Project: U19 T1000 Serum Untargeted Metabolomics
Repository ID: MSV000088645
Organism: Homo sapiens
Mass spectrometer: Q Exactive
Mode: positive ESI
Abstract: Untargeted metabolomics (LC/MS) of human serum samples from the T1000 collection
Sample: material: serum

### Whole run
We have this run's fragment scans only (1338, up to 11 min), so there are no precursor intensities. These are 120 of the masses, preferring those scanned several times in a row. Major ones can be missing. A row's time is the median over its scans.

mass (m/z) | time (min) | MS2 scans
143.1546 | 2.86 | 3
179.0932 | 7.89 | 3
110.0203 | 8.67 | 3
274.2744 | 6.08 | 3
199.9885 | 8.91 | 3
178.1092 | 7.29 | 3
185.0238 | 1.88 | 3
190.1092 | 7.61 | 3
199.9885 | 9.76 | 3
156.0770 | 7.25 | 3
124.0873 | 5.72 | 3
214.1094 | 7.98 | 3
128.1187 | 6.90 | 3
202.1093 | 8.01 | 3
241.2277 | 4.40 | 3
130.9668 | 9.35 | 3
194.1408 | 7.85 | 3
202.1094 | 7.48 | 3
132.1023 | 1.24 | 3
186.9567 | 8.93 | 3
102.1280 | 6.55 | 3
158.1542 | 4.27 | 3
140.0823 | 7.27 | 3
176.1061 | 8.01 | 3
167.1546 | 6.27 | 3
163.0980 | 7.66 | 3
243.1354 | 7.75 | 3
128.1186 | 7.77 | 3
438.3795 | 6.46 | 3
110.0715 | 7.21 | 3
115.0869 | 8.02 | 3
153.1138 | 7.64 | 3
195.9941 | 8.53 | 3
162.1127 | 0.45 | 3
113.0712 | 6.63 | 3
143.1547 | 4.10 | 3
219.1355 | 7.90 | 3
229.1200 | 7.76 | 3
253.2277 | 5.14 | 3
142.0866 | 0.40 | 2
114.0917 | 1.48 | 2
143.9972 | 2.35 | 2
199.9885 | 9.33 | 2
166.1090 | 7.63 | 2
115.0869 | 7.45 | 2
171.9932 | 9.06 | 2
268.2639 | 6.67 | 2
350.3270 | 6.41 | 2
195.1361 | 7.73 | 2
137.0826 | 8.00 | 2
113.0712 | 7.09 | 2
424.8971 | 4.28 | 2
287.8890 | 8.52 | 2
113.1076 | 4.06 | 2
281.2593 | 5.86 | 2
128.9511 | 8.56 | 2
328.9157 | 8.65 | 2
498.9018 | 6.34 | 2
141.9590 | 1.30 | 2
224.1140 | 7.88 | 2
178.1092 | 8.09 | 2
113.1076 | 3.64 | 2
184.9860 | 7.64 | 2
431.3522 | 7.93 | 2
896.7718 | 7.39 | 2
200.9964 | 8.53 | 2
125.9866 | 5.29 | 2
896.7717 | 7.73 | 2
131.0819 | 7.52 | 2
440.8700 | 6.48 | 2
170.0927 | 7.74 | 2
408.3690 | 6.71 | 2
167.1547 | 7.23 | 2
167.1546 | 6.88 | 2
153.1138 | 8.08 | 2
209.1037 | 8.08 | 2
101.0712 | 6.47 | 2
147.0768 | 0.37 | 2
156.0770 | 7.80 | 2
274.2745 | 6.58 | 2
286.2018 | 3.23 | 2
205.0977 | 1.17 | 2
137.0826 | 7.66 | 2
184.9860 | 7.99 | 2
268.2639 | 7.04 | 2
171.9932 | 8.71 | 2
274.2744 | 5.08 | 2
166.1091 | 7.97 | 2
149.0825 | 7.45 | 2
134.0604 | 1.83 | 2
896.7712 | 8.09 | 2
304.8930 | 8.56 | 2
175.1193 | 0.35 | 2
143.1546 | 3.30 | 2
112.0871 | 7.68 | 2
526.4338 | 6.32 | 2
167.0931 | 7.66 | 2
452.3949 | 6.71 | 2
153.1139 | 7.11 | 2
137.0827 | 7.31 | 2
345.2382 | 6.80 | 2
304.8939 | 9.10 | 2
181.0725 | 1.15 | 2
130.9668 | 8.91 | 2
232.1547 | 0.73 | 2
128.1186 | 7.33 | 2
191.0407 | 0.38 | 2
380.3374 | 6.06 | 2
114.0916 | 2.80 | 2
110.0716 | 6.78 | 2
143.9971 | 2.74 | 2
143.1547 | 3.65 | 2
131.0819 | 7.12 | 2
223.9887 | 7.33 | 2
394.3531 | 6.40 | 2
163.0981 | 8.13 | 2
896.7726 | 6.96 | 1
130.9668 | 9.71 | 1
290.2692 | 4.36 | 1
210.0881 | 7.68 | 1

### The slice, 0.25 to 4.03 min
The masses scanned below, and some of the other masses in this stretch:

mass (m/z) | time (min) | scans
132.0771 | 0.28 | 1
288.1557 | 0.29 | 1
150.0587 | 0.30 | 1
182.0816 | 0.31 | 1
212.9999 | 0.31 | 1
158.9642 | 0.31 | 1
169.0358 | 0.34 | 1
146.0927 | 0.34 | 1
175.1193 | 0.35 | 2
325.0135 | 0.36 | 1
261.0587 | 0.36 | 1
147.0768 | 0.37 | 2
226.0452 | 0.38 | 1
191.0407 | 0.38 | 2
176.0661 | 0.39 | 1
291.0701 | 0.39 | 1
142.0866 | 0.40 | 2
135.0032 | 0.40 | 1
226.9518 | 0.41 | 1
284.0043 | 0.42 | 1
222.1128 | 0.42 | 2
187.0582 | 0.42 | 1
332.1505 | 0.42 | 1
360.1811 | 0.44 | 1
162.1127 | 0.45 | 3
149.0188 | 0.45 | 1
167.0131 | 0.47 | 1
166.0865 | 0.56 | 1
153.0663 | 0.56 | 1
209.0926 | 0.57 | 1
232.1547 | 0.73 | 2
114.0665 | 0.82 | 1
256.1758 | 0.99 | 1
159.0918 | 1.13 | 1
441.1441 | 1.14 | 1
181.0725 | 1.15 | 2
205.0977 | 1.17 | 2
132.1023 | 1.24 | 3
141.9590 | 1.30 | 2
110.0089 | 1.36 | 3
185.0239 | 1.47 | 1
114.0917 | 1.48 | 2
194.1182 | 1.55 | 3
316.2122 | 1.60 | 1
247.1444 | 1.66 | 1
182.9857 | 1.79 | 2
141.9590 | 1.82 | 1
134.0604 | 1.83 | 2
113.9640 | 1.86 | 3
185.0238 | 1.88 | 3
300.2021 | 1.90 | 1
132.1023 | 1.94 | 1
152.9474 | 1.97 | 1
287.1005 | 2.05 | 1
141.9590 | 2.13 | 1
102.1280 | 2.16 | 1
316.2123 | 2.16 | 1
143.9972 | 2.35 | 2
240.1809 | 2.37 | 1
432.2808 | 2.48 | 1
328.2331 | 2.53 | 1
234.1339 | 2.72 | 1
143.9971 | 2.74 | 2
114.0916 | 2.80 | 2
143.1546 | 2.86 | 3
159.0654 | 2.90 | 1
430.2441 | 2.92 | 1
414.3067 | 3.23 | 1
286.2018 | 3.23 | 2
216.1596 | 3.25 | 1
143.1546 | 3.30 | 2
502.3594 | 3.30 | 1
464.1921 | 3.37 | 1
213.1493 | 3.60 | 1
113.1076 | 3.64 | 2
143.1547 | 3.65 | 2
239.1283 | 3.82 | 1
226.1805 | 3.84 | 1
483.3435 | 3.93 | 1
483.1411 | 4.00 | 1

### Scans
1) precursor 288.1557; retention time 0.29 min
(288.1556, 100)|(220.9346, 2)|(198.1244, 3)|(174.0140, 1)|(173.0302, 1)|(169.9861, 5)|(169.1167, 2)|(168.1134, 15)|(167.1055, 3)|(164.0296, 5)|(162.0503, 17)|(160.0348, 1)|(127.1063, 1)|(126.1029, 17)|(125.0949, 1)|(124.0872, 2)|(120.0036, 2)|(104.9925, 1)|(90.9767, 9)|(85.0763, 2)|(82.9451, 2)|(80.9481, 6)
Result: Neutral losses: C6H10O5 to 126.1029. Fragments with one fitting formula: 168.1134 C8H14N3O+, 126.1029 C6H12N3+, 124.0872 C6H10N3+, 85.0763 C4H9N2+. Formula: undetermined. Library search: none.

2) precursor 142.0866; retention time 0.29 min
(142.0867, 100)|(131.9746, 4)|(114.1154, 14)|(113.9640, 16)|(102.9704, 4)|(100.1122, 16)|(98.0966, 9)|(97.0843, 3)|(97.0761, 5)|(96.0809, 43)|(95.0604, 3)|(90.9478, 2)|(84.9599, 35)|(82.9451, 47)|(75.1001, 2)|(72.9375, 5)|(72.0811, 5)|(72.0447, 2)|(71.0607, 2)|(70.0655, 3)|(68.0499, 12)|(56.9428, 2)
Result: Ion C7H12NO2+, likely [M+H]+ of C7H11NO2; structure open.

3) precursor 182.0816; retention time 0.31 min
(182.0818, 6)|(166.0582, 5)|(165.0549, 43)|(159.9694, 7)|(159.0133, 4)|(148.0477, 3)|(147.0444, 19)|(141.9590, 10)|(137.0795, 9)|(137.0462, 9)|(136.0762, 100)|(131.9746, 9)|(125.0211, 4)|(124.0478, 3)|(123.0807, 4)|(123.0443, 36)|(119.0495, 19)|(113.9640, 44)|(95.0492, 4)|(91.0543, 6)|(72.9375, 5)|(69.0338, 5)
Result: Best structure, with high confidence: Tyrosine, NC(Cc1ccc(O)cc1)C(=O)O (C9H11NO3, [M+H]+). Estimated probability 0.93. Likely class: Carboxylic acids and derivatives.
Ranked candidates for C9H11NO3 [M+H]+:
- Tyrosine, NC(Cc1ccc(O)cc1)C(=O)O (93%)
- something else (7%)
Assigned peaks:
- 69.0338 C4H5O+
- 91.0543 C7H7+ benzyl/tropylium
- 119.0495 C8H7O+
- 123.0443 C7H7O2+
- 123.0807 C8H11O+
- 136.0762 C8H10NO+ tyrosine immonium
- 147.0444 C9H7O2+
- 165.0549 C9H9O3+
- 182.0818 precursor

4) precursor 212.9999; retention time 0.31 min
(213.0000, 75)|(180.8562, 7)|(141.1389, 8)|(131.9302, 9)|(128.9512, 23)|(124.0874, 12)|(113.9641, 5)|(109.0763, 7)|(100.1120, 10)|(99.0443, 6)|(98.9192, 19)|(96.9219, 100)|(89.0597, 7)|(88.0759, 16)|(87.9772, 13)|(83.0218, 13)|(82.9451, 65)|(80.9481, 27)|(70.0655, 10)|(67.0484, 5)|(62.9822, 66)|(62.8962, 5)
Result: Likely inorganic or metal-containing ion. Estimated probability 0.80.

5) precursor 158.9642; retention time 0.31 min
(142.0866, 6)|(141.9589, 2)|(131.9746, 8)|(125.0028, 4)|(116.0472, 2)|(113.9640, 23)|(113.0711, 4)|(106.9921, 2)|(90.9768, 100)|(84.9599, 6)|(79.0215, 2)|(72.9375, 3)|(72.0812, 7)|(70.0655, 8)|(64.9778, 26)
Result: Likely salt cluster ion. This scan alone may not settle the call. Estimated probability 0.78.

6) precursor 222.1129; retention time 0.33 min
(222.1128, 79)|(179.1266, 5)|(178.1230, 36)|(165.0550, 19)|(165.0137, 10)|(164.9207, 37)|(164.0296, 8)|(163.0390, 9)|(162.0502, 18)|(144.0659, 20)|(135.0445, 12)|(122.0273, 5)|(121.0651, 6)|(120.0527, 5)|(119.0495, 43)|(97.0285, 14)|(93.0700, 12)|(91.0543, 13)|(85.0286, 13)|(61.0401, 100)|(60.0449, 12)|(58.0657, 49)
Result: The ion is C12H16NO3+. Estimated probability 1.00.
Assigned peaks:
- 58.0657 C3H8N+
- 60.0449 C2H6NO+
- 85.0286 C4H5O2+
- 91.0543 C7H7+
- 93.0700 C7H9+
- 97.0285 C5H5O2+
- 119.0495 C8H7O+
- 121.0651 C8H9O+
- 135.0445 C8H7O2+
- 144.0659 C6H10NO3+
- 163.0390 C9H7O3+
- 165.0550 C9H9O3+
- 178.1230 C11H16NO+
- 222.1128 precursor

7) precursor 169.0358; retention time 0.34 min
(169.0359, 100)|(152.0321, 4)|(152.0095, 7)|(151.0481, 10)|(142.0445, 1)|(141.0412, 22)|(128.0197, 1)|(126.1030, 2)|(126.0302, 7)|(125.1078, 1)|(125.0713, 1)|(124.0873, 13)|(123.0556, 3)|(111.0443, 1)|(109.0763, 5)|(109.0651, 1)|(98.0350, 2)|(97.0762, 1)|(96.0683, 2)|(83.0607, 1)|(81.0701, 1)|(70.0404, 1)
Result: Likely Uric acid, O=c1[nH]c(=O)c2[nH]c(O)nc2[nH]1 (C5H4N4O3, [M+H]+).

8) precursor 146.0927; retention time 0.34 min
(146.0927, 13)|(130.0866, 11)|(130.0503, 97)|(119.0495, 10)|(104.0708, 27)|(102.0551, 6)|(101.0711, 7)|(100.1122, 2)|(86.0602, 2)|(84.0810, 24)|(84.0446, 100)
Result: Ion C5H12N3O2+, likely [M+H]+ of C5H11N3O2; structure open.

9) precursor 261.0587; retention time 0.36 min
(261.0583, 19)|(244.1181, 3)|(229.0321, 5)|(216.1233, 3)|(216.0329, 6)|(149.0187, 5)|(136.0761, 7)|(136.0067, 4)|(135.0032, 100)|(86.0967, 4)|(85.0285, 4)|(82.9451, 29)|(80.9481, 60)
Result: Tentative composition C8H14NaO8+. Some main peaks are unassigned, so the spectrum may be mixed.

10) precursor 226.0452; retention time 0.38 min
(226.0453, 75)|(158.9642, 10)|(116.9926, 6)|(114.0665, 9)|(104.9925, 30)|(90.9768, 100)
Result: Comes out with scan 3, and together they fit one molecule, C9H11NO3, as [M+H]+ there and [M+2Na-H]+ here. Without that clue: Likely inorganic or metal-containing ion. Estimated probability 0.80.

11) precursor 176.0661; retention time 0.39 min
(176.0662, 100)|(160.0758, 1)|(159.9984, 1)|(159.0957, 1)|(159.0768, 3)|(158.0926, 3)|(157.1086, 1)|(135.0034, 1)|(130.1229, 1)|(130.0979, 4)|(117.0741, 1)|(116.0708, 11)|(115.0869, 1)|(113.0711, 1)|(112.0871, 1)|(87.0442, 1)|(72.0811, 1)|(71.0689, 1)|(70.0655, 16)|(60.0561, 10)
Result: Tentative composition C5H10N3O4+. May be an in-source fragment. Estimated probability 0.70.
Assigned peaks:
- 70.0655 C4H8N+
- 72.0811 C4H10N+
- 176.0662 precursor

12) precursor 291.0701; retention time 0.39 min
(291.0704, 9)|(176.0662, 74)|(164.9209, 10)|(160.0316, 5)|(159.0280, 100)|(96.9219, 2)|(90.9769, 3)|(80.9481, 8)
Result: Likely Inosine, O=c1nc[nH]c2c1ncn2C1OC(CO)C(O)C1O (C10H12N4O5, [M+Na]+). Estimated probability 0.83. Likely class: Purine nucleosides.
Ranked candidates for C10H12N4O5 [M+Na]+:
- Inosine, O=c1nc[nH]c2c1ncn2C1OC(CO)C(O)C1O (83%)
- Allopurinol riboside, OCC1OC(n2ncc3c(O)ncnc32)C(O)C1O (3%)
- something else (14%)
Assigned peaks:
- 159.0280 C5H4N4NaO+
- 176.0662 C5H10N3O4+
- 291.0704 precursor

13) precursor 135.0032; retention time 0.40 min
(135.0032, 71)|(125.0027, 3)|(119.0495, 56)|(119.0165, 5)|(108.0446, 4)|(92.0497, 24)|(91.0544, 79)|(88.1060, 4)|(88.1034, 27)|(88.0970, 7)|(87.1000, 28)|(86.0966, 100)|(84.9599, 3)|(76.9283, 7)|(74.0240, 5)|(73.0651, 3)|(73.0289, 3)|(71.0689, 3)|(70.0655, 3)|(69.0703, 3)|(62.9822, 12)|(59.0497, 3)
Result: Formula: undetermined. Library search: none.

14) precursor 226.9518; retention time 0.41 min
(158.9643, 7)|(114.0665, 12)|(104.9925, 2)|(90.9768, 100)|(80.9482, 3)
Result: Likely salt cluster ion. Estimated probability 0.97.

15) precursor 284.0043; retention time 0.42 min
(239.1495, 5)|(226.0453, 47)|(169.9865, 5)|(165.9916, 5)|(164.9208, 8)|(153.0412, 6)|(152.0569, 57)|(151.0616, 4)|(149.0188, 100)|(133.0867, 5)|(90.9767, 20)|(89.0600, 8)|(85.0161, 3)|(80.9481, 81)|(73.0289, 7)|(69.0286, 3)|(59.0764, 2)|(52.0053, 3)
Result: Fragments with one fitting formula: 73.0289 C3H5O2+. Formula: undetermined. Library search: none.

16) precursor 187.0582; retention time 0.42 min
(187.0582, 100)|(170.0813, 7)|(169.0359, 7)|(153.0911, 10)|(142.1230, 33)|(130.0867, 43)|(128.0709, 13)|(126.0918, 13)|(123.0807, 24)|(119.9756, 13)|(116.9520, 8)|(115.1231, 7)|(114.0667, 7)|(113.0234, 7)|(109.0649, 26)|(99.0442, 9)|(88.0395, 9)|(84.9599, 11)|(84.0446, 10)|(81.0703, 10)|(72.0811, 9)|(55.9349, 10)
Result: Fragments with one fitting formula: 114.0667 C4H8N3O+, 113.0234 C5H5O3+, 109.0649 C7H9O+, 84.0446 C4H6NO+. Formula: undetermined. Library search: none.

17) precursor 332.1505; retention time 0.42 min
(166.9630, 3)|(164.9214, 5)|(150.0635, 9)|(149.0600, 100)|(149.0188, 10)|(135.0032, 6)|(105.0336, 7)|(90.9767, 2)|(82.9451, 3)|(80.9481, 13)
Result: Ion C18H22NO5+, likely [M+NH4]+ of C18H18O5; structure open. This scan alone may not settle the call. Estimated probability 0.71.
Ranked candidates for C18H18O5 [M+NH4]+:
- Diethylene glycol dibenzoate, O=C(OCCOCCOC(=O)c1ccccc1)c1ccccc1 (32%)
- something else (68%)
Assigned peaks:
- 105.0336 C7H5O+
- 149.0600 C9H9O2+

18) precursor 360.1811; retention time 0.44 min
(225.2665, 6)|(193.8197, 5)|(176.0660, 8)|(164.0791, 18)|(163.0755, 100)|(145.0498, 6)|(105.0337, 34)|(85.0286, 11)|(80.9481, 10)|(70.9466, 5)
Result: Tentatively Di(propylene glycol) dibenzoate, CC(COCC(C)OC(=O)c1ccccc1)OC(=O)c1ccccc1 (C20H22O5, [M+NH4]+). Estimated probability 0.53. Likely class: Benzene and substituted derivatives.
Ranked candidates for C20H22O5 [M+NH4]+:
- Di(propylene glycol) dibenzoate, CC(COCC(C)OC(=O)c1ccccc1)OC(=O)c1ccccc1 (53%)
- 2-(2-benzoyloxypropoxy)propyl benzoate, CC(COC(=O)c1ccccc1)OCC(C)OC(=O)c1ccccc1 (14%)
- 2-(1-benzoyloxypropan-2-yloxy)propyl benzoate, CC(COC(=O)c1ccccc1)OC(C)COC(=O)c1ccccc1 (6%)
- 3-(3-benzoyloxypropoxy)propyl benzoate, O=C(OCCCOCCCOC(=O)c1ccccc1)c1ccccc1 (4%)
- something else (23%)
Assigned peaks:
- 85.0286 C4H5O2+
- 105.0337 C7H5O+
- 145.0498 C6H9O4+
- 163.0755 C10H11O2+

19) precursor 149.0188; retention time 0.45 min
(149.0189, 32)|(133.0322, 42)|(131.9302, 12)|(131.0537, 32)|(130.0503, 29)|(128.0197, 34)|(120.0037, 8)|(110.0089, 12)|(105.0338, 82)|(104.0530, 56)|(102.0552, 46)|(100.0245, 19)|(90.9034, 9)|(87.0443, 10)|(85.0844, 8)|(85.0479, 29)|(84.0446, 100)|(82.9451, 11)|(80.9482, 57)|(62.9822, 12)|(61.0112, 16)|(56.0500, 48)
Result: Formula: undetermined. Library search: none.

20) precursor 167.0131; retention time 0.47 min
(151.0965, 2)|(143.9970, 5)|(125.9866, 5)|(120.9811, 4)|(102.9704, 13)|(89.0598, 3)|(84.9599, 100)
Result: Likely inorganic or metal-containing ion. Estimated probability 0.80.

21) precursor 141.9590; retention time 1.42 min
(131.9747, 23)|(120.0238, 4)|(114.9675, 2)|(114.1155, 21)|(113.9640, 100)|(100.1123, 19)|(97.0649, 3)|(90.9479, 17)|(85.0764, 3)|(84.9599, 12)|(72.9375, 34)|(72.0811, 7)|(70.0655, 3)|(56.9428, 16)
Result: Likely inorganic or metal-containing ion. Estimated probability 0.80.

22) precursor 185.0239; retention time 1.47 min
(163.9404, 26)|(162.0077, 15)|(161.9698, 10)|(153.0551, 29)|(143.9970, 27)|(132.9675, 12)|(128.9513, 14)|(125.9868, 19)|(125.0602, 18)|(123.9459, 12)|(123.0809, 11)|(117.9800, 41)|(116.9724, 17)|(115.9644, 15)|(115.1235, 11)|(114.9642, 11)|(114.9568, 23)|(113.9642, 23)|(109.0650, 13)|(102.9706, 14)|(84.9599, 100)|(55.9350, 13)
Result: Likely inorganic or metal-containing ion. This scan alone may not settle the call. Estimated probability 0.78.

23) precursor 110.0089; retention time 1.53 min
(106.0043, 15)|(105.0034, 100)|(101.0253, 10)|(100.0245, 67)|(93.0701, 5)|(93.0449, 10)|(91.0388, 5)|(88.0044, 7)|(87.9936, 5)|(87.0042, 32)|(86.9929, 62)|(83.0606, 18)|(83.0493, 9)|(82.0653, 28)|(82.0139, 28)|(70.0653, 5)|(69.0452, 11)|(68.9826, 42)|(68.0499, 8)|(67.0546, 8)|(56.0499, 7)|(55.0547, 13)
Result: Probably not a sample metabolite as such: magnesium adduct ion, MgC3H4NO2+. Estimated probability 0.96.

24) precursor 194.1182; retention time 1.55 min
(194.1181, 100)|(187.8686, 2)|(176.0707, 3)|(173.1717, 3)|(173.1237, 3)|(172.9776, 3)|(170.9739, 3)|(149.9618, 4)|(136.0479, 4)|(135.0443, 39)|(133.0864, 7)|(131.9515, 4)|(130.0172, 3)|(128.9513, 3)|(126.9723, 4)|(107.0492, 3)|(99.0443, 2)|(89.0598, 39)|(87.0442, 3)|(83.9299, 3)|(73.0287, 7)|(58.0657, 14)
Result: Tentative composition C11H16NO2+. Estimated probability 0.66.
Ranked candidates for C11H16NO2 [M]+:
- (3-carboxyphenyl)methyl-trimethylazanium, C[N+](C)(C)Cc1cccc(C(=O)O)c1 (39%)
- (4-carboxyphenyl)methyl-trimethylazanium, C[N+](C)(C)Cc1ccc(C(=O)O)cc1 (5%)
- something else (56%)
Assigned peaks:
- 58.0657 C3H8N+
- 73.0287 C3H5O2+
- 87.0442 C4H7O2+
- 99.0443 C5H7O2+
- 107.0492 C7H7O+
- 135.0443 C8H7O2+
- 194.1181 precursor

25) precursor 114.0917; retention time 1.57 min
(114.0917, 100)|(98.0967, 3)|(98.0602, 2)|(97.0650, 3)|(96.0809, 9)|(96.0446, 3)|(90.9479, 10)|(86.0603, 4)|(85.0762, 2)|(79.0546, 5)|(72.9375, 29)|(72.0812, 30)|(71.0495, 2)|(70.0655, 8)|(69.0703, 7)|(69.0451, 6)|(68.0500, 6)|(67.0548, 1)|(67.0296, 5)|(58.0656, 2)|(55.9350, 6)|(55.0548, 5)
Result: Ion C6H12NO+, likely [M+H]+ of C6H11NO; structure open. Estimated probability 0.78.
Ranked candidates for C6H11NO [M+H]+:
- Caprolactam, OC1=NCCCCC1 (26%)
- 3-iminohexan-2-one, CCCC(=N)C(C)=O (5%)
- something else (69%)
Assigned peaks:
- 55.0548 C4H7+
- 58.0656 C3H8N+
- 67.0548 C5H7+
- 68.0500 C4H6N+
- 69.0703 C5H9+
- 70.0655 C4H8N+
- 72.0812 C4H10N+
- 79.0546 C6H7+
- 86.0603 C4H8NO+
- 96.0809 C6H10N+
- 97.0650 C6H9O+
- 98.0602 C5H8NO+
- 114.0917 precursor

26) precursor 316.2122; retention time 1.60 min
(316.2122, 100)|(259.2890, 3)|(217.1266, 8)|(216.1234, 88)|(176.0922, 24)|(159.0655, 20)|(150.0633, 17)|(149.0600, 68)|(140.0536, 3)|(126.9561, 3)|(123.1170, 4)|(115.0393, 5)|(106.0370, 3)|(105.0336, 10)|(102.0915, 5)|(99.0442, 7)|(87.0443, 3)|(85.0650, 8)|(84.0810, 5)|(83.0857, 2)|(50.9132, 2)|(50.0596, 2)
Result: [M+H]+ of C16H29NO5; a weak lead is COC(=O)CCC(=O)OCCN1C(C)(C)CC(O)CC1(C)C or something close to it. Estimated probability 0.52.
Ranked candidates for C16H29NO5 [M+H]+:
- COC(=O)CCC(=O)OCCN1C(C)(C)CC(O)CC1(C)C (41%)
- C=C(CC(=O)OC)OOCCN1C(C)(C)CC(O)CC1(C)C (7%)
- COC(=O)CCC(=O)OCCN1C(C)(C)CCC(O)C1(C)C (5%)
- something else (47%)
Assigned peaks:
- 84.0810 C5H10N+
- 85.0650 C5H9O+
- 99.0442 C5H7O2+
- 102.0915 C5H12NO+
- 105.0336 C7H5O+
- 115.0393 C5H7O3+
- 123.1170 C9H15+
- 149.0600 C9H9O2+
- 159.0655 C7H11O4+
- 176.0922 C7H14NO4+
- 216.1234 C10H18NO4+
- 316.2122 precursor

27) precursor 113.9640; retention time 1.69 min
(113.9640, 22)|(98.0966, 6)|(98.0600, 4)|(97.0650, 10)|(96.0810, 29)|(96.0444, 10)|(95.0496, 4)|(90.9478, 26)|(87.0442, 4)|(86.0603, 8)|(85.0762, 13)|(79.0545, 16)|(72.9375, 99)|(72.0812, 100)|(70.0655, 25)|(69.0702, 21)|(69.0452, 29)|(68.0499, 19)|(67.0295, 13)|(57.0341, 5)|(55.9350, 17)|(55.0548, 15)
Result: Probably not a sample metabolite as such: iron adduct ion, FeC2H4NO+. This scan alone may not settle the call. Estimated probability 0.95.

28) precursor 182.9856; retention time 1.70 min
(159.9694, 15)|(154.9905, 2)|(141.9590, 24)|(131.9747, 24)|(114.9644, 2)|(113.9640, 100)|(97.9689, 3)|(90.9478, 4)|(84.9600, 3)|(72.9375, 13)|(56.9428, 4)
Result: Likely inorganic or metal-containing ion. Estimated probability 0.80.

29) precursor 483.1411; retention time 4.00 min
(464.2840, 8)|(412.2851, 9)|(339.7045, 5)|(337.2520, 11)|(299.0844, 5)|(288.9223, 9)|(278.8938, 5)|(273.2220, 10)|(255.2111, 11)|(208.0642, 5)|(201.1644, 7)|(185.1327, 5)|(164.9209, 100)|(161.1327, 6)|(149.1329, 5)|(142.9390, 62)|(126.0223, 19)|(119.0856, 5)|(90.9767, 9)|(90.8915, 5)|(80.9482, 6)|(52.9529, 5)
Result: Fragments with one fitting formula: 161.1327 C12H17+, 149.1329 C11H17+. Formula: undetermined. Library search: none.

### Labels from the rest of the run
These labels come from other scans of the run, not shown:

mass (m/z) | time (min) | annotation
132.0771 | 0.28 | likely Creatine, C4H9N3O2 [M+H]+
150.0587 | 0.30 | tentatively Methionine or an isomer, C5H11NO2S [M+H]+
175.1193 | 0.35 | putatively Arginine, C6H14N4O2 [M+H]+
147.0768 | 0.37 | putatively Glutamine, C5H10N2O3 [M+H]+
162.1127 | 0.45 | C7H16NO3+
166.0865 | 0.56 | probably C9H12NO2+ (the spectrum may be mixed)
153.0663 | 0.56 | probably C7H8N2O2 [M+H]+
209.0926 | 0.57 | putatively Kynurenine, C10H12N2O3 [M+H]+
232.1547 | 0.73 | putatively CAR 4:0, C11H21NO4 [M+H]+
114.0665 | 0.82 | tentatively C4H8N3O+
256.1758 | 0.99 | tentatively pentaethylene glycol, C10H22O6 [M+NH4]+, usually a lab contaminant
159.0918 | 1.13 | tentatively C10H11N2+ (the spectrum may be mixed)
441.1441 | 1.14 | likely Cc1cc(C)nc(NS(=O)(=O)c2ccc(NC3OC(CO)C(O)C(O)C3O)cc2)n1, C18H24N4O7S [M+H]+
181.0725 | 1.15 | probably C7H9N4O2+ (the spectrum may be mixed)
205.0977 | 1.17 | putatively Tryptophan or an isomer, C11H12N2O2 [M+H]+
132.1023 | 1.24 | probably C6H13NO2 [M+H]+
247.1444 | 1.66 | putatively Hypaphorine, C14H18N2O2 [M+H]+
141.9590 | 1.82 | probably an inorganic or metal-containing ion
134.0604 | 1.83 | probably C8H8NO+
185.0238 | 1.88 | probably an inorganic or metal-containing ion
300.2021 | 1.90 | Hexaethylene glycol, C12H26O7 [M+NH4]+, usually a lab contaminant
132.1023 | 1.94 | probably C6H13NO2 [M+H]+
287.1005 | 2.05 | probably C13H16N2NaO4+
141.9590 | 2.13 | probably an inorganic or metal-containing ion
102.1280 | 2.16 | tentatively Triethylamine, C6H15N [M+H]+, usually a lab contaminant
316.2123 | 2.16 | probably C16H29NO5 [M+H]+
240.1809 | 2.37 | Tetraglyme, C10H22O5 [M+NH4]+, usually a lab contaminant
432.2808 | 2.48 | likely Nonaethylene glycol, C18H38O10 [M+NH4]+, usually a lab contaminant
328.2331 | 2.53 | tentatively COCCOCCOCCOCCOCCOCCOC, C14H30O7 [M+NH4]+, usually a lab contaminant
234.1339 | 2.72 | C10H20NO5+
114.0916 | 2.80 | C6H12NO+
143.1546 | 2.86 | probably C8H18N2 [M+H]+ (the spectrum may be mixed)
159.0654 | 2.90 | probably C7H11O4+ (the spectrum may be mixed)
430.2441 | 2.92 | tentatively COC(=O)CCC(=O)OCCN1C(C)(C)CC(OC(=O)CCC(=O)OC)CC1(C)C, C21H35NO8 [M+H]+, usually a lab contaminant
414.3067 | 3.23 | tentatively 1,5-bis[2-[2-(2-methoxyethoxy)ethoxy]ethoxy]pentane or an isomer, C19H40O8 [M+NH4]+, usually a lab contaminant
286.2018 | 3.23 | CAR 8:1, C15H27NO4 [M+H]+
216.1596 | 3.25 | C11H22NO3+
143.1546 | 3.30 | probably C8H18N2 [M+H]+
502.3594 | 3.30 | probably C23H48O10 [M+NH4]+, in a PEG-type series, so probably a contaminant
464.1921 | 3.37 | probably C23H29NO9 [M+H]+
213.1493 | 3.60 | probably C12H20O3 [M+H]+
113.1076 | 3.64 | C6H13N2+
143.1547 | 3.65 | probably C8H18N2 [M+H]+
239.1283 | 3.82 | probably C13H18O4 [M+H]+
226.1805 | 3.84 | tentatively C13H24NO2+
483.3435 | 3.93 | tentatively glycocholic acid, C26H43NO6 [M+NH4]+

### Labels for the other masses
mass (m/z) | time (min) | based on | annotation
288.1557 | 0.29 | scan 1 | unknown
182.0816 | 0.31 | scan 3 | Tyrosine, C9H11NO3 [M+H]+
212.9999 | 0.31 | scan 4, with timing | probably [M+2Na-H]+ of the molecule that gives 169.0358 (likely Uric acid)
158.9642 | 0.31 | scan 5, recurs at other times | probably a salt cluster ion (perhaps background, or a peak's tail)
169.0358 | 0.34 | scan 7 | likely Uric acid, C5H4N4O3 [M+H]+
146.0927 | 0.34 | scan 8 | probably C5H11N3O2 [M+H]+
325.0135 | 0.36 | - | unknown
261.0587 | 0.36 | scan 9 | tentatively C8H14NaO8+ (the spectrum may be mixed)
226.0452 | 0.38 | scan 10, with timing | probably [M+2Na-H]+ of the molecule that gives 182.0816 (Tyrosine)
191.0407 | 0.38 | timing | probably [M+2Na-H]+ of the molecule that gives 147.0768 (putatively Glutamine)
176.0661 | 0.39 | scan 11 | tentatively C5H10N3O4+
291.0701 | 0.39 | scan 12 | likely Inosine, C10H12N4O5 [M+Na]+
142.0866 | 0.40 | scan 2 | probably C7H11NO2 [M+H]+
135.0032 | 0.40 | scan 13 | unknown
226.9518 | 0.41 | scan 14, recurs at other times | probably a salt cluster ion (perhaps background, or a peak's tail)
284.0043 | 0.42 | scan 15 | unknown
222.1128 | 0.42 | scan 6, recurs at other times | C12H16NO3+ (perhaps background, or a peak's tail)
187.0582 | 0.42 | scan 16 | unknown
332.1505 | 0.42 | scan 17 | probably C18H18O5 [M+NH4]+
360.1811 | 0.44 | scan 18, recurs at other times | tentatively Di(propylene glycol) dibenzoate, C20H22O5 [M+NH4]+, usually a lab contaminant (perhaps background, or a peak's tail)
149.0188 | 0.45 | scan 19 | unknown
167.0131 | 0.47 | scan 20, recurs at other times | probably an inorganic or metal-containing ion (perhaps background, or a peak's tail)
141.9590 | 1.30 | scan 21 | probably an inorganic or metal-containing ion
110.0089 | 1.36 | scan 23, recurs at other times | probably a magnesium adduct ion (perhaps background, or a peak's tail)
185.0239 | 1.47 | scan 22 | probably an inorganic or metal-containing ion
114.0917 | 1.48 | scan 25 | probably C6H11NO [M+H]+
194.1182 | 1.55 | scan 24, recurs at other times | tentatively C11H16NO2+ (perhaps background, or a peak's tail)
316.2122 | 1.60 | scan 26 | tentatively COC(=O)CCC(=O)OCCN1C(C)(C)CC(O)CC1(C)C or an isomer, C16H29NO5 [M+H]+, usually a lab contaminant
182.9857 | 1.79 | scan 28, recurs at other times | probably an inorganic or metal-containing ion (perhaps background, or a peak's tail)
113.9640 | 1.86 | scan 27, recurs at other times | probably an iron adduct ion (perhaps background, or a peak's tail)
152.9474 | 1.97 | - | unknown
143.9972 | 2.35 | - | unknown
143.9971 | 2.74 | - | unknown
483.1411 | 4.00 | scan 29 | unknown

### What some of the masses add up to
- At 0.31 min, 2 masses probably come from one molecule, Tyrosine (C9H11NO3): 182.0816 [M+H]+ and 226.0452 [M+2Na-H]+.
- At 0.34 min, 2 masses probably come from one molecule, likely Uric acid (C5H4N4O3): 169.0358 [M+H]+ and 212.9999 [M+2Na-H]+.
- At 0.37 min, 2 masses probably come from one molecule, putatively Glutamine (C5H10N2O3): 147.0768 [M+H]+ and 191.0407 [M+2Na-H]+.